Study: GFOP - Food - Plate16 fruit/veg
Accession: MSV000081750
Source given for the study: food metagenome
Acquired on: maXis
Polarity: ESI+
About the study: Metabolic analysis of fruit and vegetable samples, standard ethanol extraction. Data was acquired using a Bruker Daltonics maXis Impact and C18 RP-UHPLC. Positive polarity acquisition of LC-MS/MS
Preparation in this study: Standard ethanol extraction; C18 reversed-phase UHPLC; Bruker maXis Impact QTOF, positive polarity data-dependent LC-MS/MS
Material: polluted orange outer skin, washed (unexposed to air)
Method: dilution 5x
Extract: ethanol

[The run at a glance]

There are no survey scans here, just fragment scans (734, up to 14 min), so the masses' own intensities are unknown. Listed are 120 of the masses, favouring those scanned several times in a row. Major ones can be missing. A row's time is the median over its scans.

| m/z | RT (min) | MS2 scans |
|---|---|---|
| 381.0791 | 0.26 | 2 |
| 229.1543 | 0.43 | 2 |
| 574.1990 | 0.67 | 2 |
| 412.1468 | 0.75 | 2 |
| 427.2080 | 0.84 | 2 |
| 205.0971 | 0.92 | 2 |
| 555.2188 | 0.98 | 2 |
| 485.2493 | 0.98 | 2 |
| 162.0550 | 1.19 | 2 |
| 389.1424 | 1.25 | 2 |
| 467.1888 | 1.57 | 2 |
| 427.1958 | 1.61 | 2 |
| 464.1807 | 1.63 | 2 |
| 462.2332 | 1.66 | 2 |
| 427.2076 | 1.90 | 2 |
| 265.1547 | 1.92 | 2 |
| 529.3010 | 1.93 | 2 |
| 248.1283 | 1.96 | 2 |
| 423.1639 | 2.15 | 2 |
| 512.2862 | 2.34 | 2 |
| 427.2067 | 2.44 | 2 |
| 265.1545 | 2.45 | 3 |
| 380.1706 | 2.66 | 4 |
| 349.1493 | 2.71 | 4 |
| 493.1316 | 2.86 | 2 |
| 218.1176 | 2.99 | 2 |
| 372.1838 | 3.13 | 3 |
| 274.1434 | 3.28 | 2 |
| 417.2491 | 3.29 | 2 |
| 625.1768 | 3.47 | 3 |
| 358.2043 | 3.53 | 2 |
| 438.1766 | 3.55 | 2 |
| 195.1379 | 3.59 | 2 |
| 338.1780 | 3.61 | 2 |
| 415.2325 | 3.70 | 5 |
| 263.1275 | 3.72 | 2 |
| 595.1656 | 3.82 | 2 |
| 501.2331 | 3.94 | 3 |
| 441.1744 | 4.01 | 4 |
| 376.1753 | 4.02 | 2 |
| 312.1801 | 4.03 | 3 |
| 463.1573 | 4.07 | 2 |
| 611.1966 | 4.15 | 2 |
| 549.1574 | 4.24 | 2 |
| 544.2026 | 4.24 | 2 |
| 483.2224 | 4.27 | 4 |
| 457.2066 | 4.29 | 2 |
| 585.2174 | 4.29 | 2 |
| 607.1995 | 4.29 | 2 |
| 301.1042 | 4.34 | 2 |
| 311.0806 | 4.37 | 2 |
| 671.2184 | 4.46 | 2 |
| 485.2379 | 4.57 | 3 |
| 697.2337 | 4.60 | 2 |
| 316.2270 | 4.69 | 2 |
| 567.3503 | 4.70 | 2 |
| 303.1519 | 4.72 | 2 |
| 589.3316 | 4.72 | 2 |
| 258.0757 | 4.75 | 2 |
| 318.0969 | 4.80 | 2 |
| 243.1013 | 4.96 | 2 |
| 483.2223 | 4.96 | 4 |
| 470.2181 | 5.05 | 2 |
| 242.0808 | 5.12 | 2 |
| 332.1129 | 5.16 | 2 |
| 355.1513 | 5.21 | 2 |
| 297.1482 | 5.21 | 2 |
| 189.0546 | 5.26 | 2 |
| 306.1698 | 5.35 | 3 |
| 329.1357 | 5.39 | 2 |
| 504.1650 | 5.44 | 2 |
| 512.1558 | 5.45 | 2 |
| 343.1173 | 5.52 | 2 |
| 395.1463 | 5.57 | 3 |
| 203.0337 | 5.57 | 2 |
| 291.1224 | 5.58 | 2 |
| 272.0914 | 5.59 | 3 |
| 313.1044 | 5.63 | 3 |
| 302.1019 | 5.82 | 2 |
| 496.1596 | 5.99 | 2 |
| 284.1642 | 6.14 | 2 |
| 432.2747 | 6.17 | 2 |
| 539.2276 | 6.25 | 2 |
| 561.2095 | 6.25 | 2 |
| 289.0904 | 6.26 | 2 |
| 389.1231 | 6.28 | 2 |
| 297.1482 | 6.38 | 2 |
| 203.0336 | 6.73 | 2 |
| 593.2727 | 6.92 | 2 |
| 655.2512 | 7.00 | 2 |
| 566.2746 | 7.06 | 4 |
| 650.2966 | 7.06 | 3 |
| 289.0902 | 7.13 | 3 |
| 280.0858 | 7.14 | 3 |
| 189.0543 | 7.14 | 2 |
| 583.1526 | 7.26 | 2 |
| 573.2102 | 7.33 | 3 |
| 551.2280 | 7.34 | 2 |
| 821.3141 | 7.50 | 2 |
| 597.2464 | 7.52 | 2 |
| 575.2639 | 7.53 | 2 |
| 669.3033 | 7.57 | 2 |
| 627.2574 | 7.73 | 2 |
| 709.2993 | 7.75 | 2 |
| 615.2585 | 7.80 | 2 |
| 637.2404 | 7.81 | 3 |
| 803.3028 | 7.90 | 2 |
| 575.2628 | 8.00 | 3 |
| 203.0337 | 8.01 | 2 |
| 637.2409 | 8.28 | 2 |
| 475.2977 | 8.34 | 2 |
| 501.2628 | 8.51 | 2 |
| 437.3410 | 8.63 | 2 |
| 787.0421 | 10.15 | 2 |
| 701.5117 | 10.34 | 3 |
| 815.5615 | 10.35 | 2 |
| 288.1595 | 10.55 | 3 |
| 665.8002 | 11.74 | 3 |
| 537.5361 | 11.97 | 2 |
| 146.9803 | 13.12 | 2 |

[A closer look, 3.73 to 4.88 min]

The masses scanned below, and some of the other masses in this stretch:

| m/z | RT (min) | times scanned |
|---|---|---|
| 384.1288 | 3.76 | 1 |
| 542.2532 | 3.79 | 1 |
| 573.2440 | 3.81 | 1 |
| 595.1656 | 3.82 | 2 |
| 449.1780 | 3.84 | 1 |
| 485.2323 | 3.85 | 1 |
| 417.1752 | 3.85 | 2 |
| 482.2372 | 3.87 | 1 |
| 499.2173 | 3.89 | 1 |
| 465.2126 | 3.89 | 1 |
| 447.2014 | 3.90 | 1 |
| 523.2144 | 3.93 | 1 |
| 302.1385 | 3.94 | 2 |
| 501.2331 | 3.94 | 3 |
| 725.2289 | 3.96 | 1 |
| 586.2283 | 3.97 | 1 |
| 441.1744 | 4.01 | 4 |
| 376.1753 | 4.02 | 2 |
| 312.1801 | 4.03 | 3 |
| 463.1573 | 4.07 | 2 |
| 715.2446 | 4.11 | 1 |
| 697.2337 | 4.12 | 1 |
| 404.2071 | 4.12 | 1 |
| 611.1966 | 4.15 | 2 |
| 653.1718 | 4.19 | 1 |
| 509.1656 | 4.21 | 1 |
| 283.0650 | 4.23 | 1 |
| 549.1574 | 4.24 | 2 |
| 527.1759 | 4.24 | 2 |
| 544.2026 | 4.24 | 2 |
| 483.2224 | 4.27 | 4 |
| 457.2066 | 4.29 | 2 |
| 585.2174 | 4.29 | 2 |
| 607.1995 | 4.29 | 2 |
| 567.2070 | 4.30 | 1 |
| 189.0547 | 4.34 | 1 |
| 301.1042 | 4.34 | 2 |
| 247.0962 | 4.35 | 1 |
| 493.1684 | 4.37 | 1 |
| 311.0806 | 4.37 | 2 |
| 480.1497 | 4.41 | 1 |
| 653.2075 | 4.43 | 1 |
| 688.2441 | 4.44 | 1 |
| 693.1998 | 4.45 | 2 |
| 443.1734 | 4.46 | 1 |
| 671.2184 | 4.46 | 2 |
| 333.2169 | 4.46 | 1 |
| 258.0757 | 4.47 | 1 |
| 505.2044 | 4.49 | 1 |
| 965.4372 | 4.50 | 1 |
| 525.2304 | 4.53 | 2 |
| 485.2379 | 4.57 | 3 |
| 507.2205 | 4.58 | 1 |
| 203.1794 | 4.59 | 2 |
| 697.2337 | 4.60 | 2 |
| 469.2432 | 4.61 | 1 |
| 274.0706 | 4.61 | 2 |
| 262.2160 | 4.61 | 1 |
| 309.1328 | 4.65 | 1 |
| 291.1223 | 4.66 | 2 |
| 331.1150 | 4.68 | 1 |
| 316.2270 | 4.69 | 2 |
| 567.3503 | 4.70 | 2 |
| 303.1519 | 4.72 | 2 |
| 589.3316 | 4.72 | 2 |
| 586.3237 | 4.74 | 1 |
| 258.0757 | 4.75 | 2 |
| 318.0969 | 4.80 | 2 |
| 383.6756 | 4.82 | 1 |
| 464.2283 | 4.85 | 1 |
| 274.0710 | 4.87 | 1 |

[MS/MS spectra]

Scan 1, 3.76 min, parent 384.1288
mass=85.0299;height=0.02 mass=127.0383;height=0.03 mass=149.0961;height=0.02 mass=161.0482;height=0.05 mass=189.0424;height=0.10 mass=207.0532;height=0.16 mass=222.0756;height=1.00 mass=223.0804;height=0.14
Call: C17H22NO9+; most likely C17H21NO9 as [M+H]+. No structure assigned. Estimated probability 0.81.
Fragment ions: m/z 222.0756 C11H12NO4+ (loss of C6H10O5); m/z 207.0532 C10H9NO4+•; m/z 189.0424 C10H7NO3+•

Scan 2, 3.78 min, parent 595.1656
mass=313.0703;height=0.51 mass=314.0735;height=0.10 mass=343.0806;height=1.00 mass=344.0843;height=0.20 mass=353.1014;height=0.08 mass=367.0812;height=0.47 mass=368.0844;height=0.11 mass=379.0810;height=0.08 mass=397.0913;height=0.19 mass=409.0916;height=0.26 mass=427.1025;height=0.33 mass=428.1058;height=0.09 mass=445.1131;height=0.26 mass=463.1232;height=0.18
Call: Ion formula C27H31O15+; adduct and structure open. Estimated probability 1.00. Likely class: Flavonoids.
Fragment ions: m/z 463.1232 C22H23O11+ (loss of C5H8O4); m/z 445.1131 C22H21O10+ (loss of C5H10O5); m/z 427.1025 C22H19O9+ (loss of C5H12O6); m/z 397.0913 C21H17O8+ (loss of C6H14O7); m/z 367.0812 C20H15O7+; m/z 353.1014 C20H17O6+; m/z 343.0806 C18H15O7+; m/z 313.0703 C17H13O6+

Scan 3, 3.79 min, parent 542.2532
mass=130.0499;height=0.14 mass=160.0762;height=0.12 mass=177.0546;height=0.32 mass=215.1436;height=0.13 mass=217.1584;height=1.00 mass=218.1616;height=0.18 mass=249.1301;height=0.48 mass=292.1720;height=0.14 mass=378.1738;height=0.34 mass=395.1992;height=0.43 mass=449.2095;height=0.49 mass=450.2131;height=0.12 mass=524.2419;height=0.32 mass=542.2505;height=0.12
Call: C25H40N3O8S+; most likely C25H39N3O8S as [M+H]+. No structure assigned. Estimated probability 0.92. Likely class: Carboxylic acids and derivatives.
Fragment ions: m/z 542.2505 C25H40N3O8S+ precursor; m/z 524.2419 C25H38N3O7S+ (loss of H2O); m/z 449.2095 C23H33N2O5S+ (loss of C2H7NO3); m/z 395.1992 C20H31N2O4S+ (loss of C5H9NO4); m/z 378.1738 C20H28NO4S+ (loss of C5H12N2O4); m/z 292.1720 C17H26NOS+; m/z 249.1301 C15H21OS+; m/z 217.1584 C15H21O+; m/z 215.1436 C15H19O+; m/z 177.0546 C10H9O3+; m/z 160.0762 C10H10NO+; m/z 130.0499 C5H8NO3+

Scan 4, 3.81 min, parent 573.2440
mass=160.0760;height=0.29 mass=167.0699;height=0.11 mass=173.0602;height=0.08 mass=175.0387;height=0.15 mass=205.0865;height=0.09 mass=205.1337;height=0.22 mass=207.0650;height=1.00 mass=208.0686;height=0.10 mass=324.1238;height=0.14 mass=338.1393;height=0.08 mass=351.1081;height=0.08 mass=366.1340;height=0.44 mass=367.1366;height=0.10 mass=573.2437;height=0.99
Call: C29H37N2O10+; most likely C29H36N2O10 as [M+H]+. No structure assigned. Estimated probability 0.74.
Fragment ions: m/z 573.2437 C29H37N2O10+ precursor; m/z 366.1340 C21H20NO5+; m/z 351.1081 C17H19O8+; m/z 338.1393 C20H20NO4+; m/z 324.1238 C19H18NO4+; m/z 207.0650 C11H11O4+; m/z 205.1337 C12H17N2O+; m/z 205.0865 C12H13O3+; m/z 175.0387 C10H7O3+; m/z 173.0602 C11H9O2+; m/z 167.0699 C9H11O3+; m/z 160.0760 C10H10NO+

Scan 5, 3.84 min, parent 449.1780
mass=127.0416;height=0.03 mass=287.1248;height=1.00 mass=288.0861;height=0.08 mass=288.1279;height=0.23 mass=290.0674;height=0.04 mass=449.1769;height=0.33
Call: C21H30NaO9+; most likely C21H30O9 as [M+Na]+. No structure assigned. Estimated probability 0.91.
Fragment ions: m/z 449.1769 C21H30NaO9+ precursor; m/z 287.1248 C15H20NaO4+ (loss of C6H10O5)

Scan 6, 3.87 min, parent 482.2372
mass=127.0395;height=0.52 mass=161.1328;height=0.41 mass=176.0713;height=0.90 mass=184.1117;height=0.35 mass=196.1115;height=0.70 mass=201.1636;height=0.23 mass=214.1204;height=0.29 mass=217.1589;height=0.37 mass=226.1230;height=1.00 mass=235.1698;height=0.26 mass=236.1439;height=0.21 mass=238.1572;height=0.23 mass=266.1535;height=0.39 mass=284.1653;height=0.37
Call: Best ion formula, uncertain: C24H36NO9+. This spectrum alone may not be enough to confirm it. Estimated probability 0.70.
Fragment ions: m/z 284.1653 C18H22NO2+ (loss of C6H14O7); m/z 238.1572 C14H22O3+•; m/z 236.1439 C17H18N+; m/z 235.1698 C15H23O2+; m/z 226.1230 C15H16NO+; m/z 217.1589 C15H21O+; m/z 201.1636 C15H21+; m/z 196.1115 C14H14N+; m/z 184.1117 C13H14N+; m/z 176.0713 C10H10NO2+; m/z 161.1328 C12H17+; m/z 127.0395 C6H7O3+

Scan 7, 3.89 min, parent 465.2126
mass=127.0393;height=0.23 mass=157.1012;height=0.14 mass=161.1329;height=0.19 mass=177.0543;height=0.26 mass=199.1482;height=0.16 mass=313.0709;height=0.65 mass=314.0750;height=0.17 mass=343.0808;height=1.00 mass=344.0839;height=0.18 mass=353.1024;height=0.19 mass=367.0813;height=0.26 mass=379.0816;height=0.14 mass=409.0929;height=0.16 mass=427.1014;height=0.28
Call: Small ions: 161.1329 C12H17+, 157.1012 C12H13+, 127.0393 C6H7O3+.

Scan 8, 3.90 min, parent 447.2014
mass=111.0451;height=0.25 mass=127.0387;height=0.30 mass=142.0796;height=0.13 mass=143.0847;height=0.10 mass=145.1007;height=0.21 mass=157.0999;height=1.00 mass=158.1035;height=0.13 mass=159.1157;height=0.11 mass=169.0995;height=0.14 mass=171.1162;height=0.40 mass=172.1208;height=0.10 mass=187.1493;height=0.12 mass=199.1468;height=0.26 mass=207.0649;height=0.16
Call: Small ions: 145.1007 C11H13+, 127.0387 C6H7O3+.

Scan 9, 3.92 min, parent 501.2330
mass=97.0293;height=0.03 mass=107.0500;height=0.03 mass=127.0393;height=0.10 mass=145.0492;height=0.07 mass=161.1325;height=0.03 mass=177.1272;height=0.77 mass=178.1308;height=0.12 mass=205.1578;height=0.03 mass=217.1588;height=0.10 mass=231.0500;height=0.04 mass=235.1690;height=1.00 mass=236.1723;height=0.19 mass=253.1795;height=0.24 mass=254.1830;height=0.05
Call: Ion formula C24H37O11+; adduct and structure open. Estimated probability 0.97.
Fragment ions: m/z 253.1795 C15H25O3+; m/z 235.1690 C15H23O2+; m/z 231.0500 C9H11O7+; m/z 217.1588 C15H21O+; m/z 177.1272 C12H17O+; m/z 145.0492 C6H9O4+; m/z 127.0393 C6H7O3+

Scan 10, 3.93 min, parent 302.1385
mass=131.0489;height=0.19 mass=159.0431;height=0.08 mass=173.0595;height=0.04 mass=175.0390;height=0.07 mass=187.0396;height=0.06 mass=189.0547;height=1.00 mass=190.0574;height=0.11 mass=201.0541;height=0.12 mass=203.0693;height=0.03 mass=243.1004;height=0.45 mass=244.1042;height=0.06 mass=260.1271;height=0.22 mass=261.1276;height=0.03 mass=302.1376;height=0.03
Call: Ion formula C17H20NO4+; adduct and structure open. Estimated probability 1.00. Likely class: Coumarins and derivatives.
Fragment ions: m/z 302.1376 C17H20NO4+ precursor; m/z 201.0541 C12H9O3+ (loss of C5H11NO); m/z 189.0547 C11H9O3+ (loss of C6H11NO); m/z 187.0396 C11H7O3+ (loss of C6H13NO); m/z 175.0390 C10H7O3+ (loss of C7H13NO); m/z 173.0595 C11H9O2+ (loss of C6H11NO2); m/z 131.0489 C9H7O+ (loss of C8H13NO3)

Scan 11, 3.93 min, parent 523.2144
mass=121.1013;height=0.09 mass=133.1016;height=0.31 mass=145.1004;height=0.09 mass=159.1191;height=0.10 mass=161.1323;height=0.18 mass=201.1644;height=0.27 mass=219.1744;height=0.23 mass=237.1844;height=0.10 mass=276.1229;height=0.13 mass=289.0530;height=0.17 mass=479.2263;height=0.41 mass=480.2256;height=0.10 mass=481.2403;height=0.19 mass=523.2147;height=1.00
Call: Best ion formula, uncertain: C24H36NaO11+. Estimated probability 0.77.
Fragment ions: m/z 523.2147 C24H36NaO11+ precursor; m/z 479.2263 C23H36NaO9+ (loss of CO2); m/z 289.0530 C9H14NaO9+; m/z 237.1844 C15H25O2+; m/z 219.1744 C15H23O+; m/z 201.1644 C15H21+; m/z 161.1323 C12H17+; m/z 145.1004 C11H13+; m/z 133.1016 C10H13+; m/z 121.1013 C9H13+

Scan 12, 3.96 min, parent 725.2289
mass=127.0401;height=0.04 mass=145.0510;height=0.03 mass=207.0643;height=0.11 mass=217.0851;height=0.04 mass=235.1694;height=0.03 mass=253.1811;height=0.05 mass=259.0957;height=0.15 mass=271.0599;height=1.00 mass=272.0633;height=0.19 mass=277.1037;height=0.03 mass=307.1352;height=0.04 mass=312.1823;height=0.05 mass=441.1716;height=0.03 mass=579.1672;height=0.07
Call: [M+H]+ of C33H40O18; a weak lead is Ligustroflavone, CC1OC(OCC2OC(Oc3cc(O)c4c(=O)cc(-c5ccc(O)cc5)oc4c3)C(OC3OC(C)C(O)C(O)C3O)C(O)C2O)C(O)C(O)C1O or something close to it. Estimated probability 0.58.
Fragment ions: m/z 271.0599 C15H11O5+; m/z 259.0957 C15H15O4+
Possible structures for C33H40O18 [M+H]+ (probability): Ligustroflavone, CC1OC(OCC2OC(Oc3cc(O)c4c(=O)cc(-c5ccc(O)cc5)oc4c3)C(OC3OC(C)C(O)C(O)C3O)C(O)C2O)C(O)C(O)C1O 34%; CC1OC(OC2C(CO)OC(Oc3cc(O)c4c(=O)cc(-c5ccc(O)cc5)oc4c3)C(OC3OC(C)C(O)C(O)C3O)C2O)C(O)C(O)C1O 4%; not listed 62%

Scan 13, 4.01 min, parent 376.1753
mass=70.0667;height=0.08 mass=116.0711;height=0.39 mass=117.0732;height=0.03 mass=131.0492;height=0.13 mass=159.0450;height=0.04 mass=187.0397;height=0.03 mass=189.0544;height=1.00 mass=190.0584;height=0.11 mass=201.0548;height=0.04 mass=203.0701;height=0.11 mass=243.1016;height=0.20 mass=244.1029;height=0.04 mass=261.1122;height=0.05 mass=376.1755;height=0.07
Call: C20H26NO6+; most likely C20H25NO6 as [M+H]+. No structure assigned. Estimated probability 0.97. Likely class: Coumarins and derivatives.
Fragment ions: m/z 376.1755 C20H26NO6+ precursor; m/z 261.1122 C15H17O4+ (loss of C5H9NO2); m/z 243.1016 C15H15O3+ (loss of C5H11NO3); m/z 203.0701 C12H11O3+ (loss of C8H15NO3); m/z 189.0544 C11H9O3+ (loss of C9H17NO3); m/z 159.0450 C10H7O2+; m/z 131.0492 C9H7O+; m/z 116.0711 C5H10NO2+

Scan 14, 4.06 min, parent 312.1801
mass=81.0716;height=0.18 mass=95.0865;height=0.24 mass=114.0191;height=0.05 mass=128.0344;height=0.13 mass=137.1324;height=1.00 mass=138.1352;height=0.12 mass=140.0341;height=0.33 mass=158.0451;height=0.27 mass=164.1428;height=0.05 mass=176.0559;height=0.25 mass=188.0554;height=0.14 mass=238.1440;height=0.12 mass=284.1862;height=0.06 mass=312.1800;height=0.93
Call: C16H26NO5+; most likely C16H25NO5 as [M+H]+. No structure assigned. Estimated probability 0.76.
Fragment ions: m/z 312.1800 C16H26NO5+ precursor; m/z 284.1862 C15H26NO4+ (loss of CO); m/z 238.1440 C13H20NO3+ (loss of C3H6O2); m/z 188.0554 C7H10NO5+ (loss of C9H16); m/z 176.0559 C6H10NO5+ (loss of C10H16); m/z 164.1428 C11H18N+ (loss of C5H8O5); m/z 158.0451 C6H8NO4+ (loss of C10H18O); m/z 140.0341 C6H6NO3+ (loss of C10H20O2); m/z 137.1324 C10H17+ (loss of C6H9NO5); m/z 128.0344 C5H6NO3+ (loss of C11H20O2); m/z 114.0191 C4H4NO3+ (loss of C12H22O2); m/z 95.0865 C7H11+

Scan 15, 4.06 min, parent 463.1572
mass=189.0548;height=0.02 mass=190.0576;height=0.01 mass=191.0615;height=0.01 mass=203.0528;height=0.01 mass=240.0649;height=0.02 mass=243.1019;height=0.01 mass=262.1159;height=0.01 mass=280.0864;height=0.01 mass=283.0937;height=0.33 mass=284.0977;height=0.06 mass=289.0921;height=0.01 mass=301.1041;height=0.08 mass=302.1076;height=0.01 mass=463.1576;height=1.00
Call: C21H28NaO10+; most likely C21H28O10 as [M+Na]+. No structure assigned. Estimated probability 0.95.
Fragment ions: m/z 463.1576 C21H28NaO10+ precursor; m/z 301.1041 C15H18NaO5+ (loss of C6H10O5); m/z 283.0937 C15H16NaO4+ (loss of C6H12O6); m/z 243.1019 C15H15O3+; m/z 189.0548 C11H9O3+
Possible structures for C21H28O10 [M+Na]+ (probability): COc1ccc2ccc(=O)oc2c1CC(O)C(C)(C)OC1OC(CO)C(O)C(O)C1O 18%; not listed 82%

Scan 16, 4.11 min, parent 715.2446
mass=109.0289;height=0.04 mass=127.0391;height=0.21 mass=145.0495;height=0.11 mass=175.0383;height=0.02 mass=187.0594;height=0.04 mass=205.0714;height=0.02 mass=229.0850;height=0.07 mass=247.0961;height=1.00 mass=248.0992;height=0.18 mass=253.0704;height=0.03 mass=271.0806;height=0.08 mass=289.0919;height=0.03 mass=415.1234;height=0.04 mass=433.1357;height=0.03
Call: C32H43O18+; most likely C32H42O18 as [M+H]+. No structure assigned. Estimated probability 0.96.
Fragment ions: m/z 271.0806 C12H15O7+; m/z 247.0961 C14H15O4+; m/z 145.0495 C6H9O4+; m/z 127.0391 C6H7O3+

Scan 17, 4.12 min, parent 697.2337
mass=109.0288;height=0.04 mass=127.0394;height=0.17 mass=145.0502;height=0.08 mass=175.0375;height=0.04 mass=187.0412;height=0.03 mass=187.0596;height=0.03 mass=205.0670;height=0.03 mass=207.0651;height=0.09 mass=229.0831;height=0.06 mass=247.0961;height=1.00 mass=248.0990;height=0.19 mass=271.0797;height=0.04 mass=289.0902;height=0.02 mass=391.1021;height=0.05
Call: Appears at about the same time as scan 16, and the two masses fit one molecule, C32H42O18, as [M+H]+ there and [M+H-H2O]+ here. So this ion is probably C32H41O17+.
Fragment ions: m/z 391.1021 C19H19O9+; m/z 247.0961 C14H15O4+; m/z 207.0651 C11H11O4+; m/z 145.0502 C6H9O4+; m/z 127.0394 C6H7O3+

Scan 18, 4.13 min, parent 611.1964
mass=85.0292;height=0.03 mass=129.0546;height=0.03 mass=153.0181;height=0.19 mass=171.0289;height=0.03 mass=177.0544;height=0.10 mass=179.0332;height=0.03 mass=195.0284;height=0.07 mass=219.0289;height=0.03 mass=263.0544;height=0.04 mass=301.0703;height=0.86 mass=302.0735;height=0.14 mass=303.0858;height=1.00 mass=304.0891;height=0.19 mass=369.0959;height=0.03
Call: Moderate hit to Hesperidin, COc1ccc(C2CC(=O)c3c(O)cc(OC4OC(COC5OC(C)C(O)C(O)C5O)C(O)C(O)C4O)cc3O2)cc1O; C28H34O15 as [M+H]+. The formula is firmer than the structure. The isomer Neohesperidin (COc1ccc(C2CC(=O)c3c(O)cc(OC4OC(CO)C(O)C(O)C4OC4OC(C)C(O)C(O)C4O)cc3O2)cc1O) fits about as well.
Fragment ions: m/z 369.0959 C20H17O7+; m/z 303.0858 C16H15O6+; m/z 301.0703 C16H13O6+; m/z 263.0544 C13H11O6+; m/z 219.0289 C11H7O5+; m/z 195.0284 C9H7O5+; m/z 179.0332 C9H7O4+; m/z 177.0544 C10H9O3+; m/z 171.0289 C7H7O5+; m/z 153.0181 C7H5O4+; m/z 129.0546 C6H9O3+; m/z 85.0292 C4H5O2+

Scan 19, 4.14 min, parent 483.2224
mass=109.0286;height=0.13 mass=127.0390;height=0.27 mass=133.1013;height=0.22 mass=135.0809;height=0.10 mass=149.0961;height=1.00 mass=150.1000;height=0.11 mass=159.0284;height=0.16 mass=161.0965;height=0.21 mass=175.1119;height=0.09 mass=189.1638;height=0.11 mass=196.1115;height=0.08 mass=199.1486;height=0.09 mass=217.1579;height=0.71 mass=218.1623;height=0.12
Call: Ion formula C24H35O10+; adduct and structure open. Estimated probability 0.98.
Fragment ions: m/z 217.1579 C15H21O+; m/z 199.1486 C15H19+; m/z 189.1638 C14H21+; m/z 175.1119 C12H15O+; m/z 161.0965 C11H13O+; m/z 159.0284 C6H7O5+; m/z 149.0961 C10H13O+; m/z 135.0809 C9H11O+; m/z 133.1013 C10H13+; m/z 127.0390 C6H7O3+; m/z 109.0286 C6H5O2+

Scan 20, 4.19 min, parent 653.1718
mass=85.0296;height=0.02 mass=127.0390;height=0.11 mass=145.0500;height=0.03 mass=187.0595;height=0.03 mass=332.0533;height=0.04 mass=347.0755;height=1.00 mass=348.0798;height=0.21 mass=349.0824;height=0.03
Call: Ion formula C29H33O17+; adduct and structure open. Estimated probability 1.00.
Fragment ions: m/z 347.0755 C17H15O8+; m/z 127.0390 C6H7O3+

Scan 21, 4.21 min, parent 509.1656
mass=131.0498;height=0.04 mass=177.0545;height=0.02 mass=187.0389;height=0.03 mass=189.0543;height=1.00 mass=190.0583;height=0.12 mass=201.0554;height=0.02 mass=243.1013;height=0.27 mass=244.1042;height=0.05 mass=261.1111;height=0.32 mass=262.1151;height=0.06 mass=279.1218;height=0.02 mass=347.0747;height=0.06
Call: Ion formula C24H29O12+; adduct and structure open. Estimated probability 0.98.
Fragment ions: m/z 243.1013 C15H15O3+; m/z 189.0543 C11H9O3+

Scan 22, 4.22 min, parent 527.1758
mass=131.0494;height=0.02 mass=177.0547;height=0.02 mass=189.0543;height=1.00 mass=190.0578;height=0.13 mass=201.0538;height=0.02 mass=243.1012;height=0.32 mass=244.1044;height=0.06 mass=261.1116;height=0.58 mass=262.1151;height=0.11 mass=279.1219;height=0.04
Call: Ion formula C24H31O13+; adduct and structure open. Estimated probability 0.99.
Fragment ions: m/z 261.1116 C15H17O4+; m/z 243.1012 C15H15O3+; m/z 189.0543 C11H9O3+

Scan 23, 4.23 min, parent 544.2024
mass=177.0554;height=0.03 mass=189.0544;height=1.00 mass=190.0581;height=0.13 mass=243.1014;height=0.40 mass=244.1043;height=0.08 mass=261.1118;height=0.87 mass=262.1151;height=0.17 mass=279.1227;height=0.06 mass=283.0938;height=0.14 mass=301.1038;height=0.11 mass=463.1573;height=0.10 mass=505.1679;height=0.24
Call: C24H34NO13+; most likely C24H30O13 as [M+NH4]+. No structure assigned. Estimated probability 1.00.
Fragment ions: m/z 279.1227 C15H19O5+; m/z 261.1118 C15H17O4+; m/z 243.1014 C15H15O3+; m/z 189.0544 C11H9O3+

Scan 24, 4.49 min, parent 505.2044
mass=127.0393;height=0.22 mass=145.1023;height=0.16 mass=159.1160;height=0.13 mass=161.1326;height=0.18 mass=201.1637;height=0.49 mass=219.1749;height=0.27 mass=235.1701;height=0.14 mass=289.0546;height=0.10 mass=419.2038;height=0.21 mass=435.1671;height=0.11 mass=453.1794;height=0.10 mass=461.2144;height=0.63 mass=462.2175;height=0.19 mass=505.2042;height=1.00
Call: Best ion formula, uncertain: C24H34NaO10+. Estimated probability 0.53.
Fragment ions: m/z 505.2042 C24H34NaO10+ precursor; m/z 461.2144 C23H34NaO8+ (loss of CO2); m/z 419.2038 C21H32NaO7+ (loss of C3H2O3); m/z 289.0546 C11H13O9+; m/z 235.1701 C15H23O2+; m/z 219.1749 C15H23O+; m/z 201.1637 C15H21+; m/z 161.1326 C12H17+; m/z 159.1160 C12H15+; m/z 127.0393 C6H7O3+

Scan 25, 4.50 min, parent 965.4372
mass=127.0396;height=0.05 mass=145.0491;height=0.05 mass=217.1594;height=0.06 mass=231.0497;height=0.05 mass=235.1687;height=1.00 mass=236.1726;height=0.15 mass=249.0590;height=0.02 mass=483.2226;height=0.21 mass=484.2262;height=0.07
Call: C48H69O20+; most likely C24H34O10 as [2M+H]+. No structure assigned. This ion alone may not settle the call. Estimated probability 0.80.
Fragment ions: m/z 483.2226 C24H35O10+; m/z 235.1687 C15H23O2+; m/z 231.0497 C9H11O7+; m/z 217.1594 C15H21O+; m/z 145.0491 C6H9O4+; m/z 127.0396 C6H7O3+

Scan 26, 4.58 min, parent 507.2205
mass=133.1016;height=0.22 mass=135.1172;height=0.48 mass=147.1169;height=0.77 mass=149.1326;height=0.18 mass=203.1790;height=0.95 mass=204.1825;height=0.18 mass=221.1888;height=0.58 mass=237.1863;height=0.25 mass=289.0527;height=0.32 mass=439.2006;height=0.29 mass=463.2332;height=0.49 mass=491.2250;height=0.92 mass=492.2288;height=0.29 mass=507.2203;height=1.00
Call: Best ion formula, uncertain: C24H36NaO10+. This ion alone may not settle the call. Estimated probability 0.71.
Fragment ions: m/z 507.2203 C24H36NaO10+ precursor; m/z 289.0527 C9H14NaO9+; m/z 203.1790 C15H23+; m/z 149.1326 C11H17+; m/z 147.1169 C11H15+; m/z 135.1172 C10H15+; m/z 133.1016 C10H13+

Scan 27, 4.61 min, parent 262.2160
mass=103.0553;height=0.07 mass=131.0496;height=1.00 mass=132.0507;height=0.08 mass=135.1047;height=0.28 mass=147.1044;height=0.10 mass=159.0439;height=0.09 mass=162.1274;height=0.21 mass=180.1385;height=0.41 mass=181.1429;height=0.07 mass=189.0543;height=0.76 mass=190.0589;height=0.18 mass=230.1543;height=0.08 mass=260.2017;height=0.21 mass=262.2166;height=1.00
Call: Best ion formula, uncertain: C17H28NO+. Estimated probability 0.53.
Fragment ions: m/z 262.2166 C17H28NO+ precursor; m/z 180.1385 C11H18NO+ (loss of C6H10); m/z 162.1274 C11H16N+ (loss of C6H12O); m/z 147.1044 C10H13N+•; m/z 135.1047 C9H13N+•; m/z 131.0496 C9H7O+

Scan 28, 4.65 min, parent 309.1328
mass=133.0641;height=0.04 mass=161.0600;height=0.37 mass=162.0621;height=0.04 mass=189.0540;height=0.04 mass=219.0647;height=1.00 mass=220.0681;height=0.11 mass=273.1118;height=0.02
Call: [M+H]+ of C16H20O6; best candidate, uncertain: Isomexoticin, COc1cc(OC)c2ccc(=O)oc2c1CC(O)C(C)(C)O. Estimated probability 0.61.
Fragment ions: m/z 219.0647 C12H11O4+ (loss of C4H10O2); m/z 189.0540 C11H9O3+ (loss of C5H12O3); m/z 161.0600 C10H9O2+ (loss of C6H12O4); m/z 133.0641 C9H9O+ (loss of C7H12O5)
Possible structures for C16H20O6 [M+H]+ (probability): Isomexoticin, COc1cc(OC)c2ccc(=O)oc2c1CC(O)C(C)(C)O 61%; not listed 39%

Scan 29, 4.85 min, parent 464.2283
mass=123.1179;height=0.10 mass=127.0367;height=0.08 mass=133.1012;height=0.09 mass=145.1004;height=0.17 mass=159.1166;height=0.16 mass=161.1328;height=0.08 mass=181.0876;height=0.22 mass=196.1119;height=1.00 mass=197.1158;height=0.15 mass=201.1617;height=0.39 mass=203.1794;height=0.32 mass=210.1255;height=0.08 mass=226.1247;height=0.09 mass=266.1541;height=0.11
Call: Small ions: 161.1328 C12H17+, 159.1166 C12H15+, 133.1012 C10H13+.

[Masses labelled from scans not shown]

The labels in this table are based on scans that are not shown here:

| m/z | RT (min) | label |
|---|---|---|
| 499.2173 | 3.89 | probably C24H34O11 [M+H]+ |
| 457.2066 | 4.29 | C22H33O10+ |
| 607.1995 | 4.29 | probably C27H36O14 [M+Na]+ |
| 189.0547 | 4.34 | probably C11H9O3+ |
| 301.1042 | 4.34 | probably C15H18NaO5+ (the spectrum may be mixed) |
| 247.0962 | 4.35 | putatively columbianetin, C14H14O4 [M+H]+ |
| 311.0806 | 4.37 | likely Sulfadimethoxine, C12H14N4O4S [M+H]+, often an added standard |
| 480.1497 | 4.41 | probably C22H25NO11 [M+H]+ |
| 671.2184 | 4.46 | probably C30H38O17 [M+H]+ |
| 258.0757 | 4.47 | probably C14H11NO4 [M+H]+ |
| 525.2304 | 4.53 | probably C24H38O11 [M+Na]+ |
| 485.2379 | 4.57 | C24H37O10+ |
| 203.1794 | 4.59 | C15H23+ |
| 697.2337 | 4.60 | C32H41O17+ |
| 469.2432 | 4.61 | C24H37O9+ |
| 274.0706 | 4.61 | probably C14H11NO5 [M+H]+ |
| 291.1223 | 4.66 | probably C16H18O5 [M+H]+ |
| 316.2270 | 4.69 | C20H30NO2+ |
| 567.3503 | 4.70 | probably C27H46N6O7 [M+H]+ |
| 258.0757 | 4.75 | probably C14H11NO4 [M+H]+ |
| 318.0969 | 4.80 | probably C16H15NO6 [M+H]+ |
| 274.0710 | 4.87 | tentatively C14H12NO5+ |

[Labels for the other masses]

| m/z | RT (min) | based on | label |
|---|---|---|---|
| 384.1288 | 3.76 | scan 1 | probably C17H21NO9 [M+H]+ |
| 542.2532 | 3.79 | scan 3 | probably C25H39N3O8S [M+H]+ |
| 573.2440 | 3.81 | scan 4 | probably C29H36N2O10 [M+H]+ |
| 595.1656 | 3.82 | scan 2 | C27H31O15+ |
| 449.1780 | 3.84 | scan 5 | probably C21H30O9 [M+Na]+ |
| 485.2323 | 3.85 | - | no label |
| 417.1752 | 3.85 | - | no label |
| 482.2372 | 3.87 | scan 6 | tentatively C24H36NO9+ |
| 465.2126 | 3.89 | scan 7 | no label |
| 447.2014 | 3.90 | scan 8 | no label |
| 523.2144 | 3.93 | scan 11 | tentatively C24H36NaO11+ |
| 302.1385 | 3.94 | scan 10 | C17H20NO4+ |
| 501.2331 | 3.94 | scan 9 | C24H37O11+ |
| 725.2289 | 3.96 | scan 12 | tentatively Ligustroflavone or an isomer, C33H40O18 [M+H]+ |
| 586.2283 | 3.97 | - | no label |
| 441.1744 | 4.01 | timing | probably [M+H]+ of the molecule that gives 463.1573 (C21H28O10) |
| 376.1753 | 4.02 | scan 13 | probably C20H25NO6 [M+H]+ |
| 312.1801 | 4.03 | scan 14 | probably C16H25NO5 [M+H]+ |
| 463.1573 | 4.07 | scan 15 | probably C21H28O10 [M+Na]+ |
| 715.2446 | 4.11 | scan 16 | probably C32H42O18 [M+H]+ |
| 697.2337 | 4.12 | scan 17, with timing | probably [M+H-H2O]+ of the molecule that gives 715.2446 (C32H42O18) |
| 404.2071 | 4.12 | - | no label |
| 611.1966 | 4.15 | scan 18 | tentatively Hesperidin or an isomer, C28H34O15 [M+H]+ |
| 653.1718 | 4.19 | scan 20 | C29H33O17+ |
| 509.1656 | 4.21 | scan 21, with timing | probably [M+H-H2O]+ of the molecule that gives 544.2026 (C24H30O13) |
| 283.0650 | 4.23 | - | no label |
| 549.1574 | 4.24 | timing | probably [M+Na]+ of the molecule that gives 544.2026 (C24H30O13) |
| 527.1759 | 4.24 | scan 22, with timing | probably [M+H]+ of the molecule that gives 544.2026 (C24H30O13) |
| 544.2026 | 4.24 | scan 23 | probably C24H30O13 [M+NH4]+ |
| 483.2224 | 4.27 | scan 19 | C24H35O10+ |
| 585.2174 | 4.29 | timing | probably [M+H]+ of the molecule that gives 607.1995 (C27H36O14) |
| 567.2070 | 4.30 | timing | probably [M+H-H2O]+ of the molecule that gives 607.1995 (C27H36O14) |
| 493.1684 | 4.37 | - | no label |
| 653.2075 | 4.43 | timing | probably [M+H-H2O]+ of the molecule that gives 671.2184 (C30H38O17) |
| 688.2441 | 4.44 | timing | probably [M+NH4]+ of the molecule that gives 671.2184 (C30H38O17) |
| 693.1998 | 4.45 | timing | probably [M+Na]+ of the molecule that gives 671.2184 (C30H38O17) |
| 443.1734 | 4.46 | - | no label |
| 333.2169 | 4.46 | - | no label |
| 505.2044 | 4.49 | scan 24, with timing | probably [M+Na]+ of the molecule that gives 965.4372 (C24H34O10) |
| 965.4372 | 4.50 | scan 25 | probably C24H34O10 [2M+H]+ |
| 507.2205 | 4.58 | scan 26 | tentatively C24H36NaO10+ |
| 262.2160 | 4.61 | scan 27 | tentatively C17H28NO+ |
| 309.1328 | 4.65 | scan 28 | tentatively Isomexoticin, C16H20O6 [M+H]+ |
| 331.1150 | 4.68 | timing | probably [M+Na]+ of the molecule that gives 309.1328 (tentatively Isomexoticin) |
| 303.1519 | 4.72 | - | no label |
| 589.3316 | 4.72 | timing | probably [M+Na]+ of the molecule that gives 567.3503 (C27H46N6O7) |
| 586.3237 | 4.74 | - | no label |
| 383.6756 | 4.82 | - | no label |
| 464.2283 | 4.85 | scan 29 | no label |

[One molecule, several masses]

- At 4.07 min, 2 masses probably come from one molecule, C21H28O10: 463.1573 [M+Na]+ and 441.1744 [M+H]+.
- At 4.11 min, 2 masses probably come from one molecule, C32H42O18: 715.2446 [M+H]+ and 697.2337 [M+H-H2O]+.
- At 4.24 min, 4 masses probably come from one molecule, C24H30O13: 544.2026 [M+NH4]+, 527.1759 [M+H]+, 549.1574 [M+Na]+ and 509.1656 [M+H-H2O]+.
- At 4.29 min, 3 masses probably come from one molecule, C27H36O14: 607.1995 [M+Na]+, 585.2174 [M+H]+ and 567.2070 [M+H-H2O]+.
- At 4.46 min, 4 masses probably come from one molecule, C30H38O17: 671.2184 [M+H]+, 693.1998 [M+Na]+, 688.2441 [M+NH4]+ and 653.2075 [M+H-H2O]+.
- At 4.50 min, 2 masses probably come from one molecule, C24H34O10: 965.4372 [2M+H]+ and 505.2044 [M+Na]+.
- At 4.65 min, 2 masses probably come from one molecule, tentatively Isomexoticin (C16H20O6): 309.1328 [M+H]+ and 331.1150 [M+Na]+.
- At 4.70 min, 2 masses probably come from one molecule, C27H46N6O7: 567.3503 [M+H]+ and 589.3316 [M+Na]+.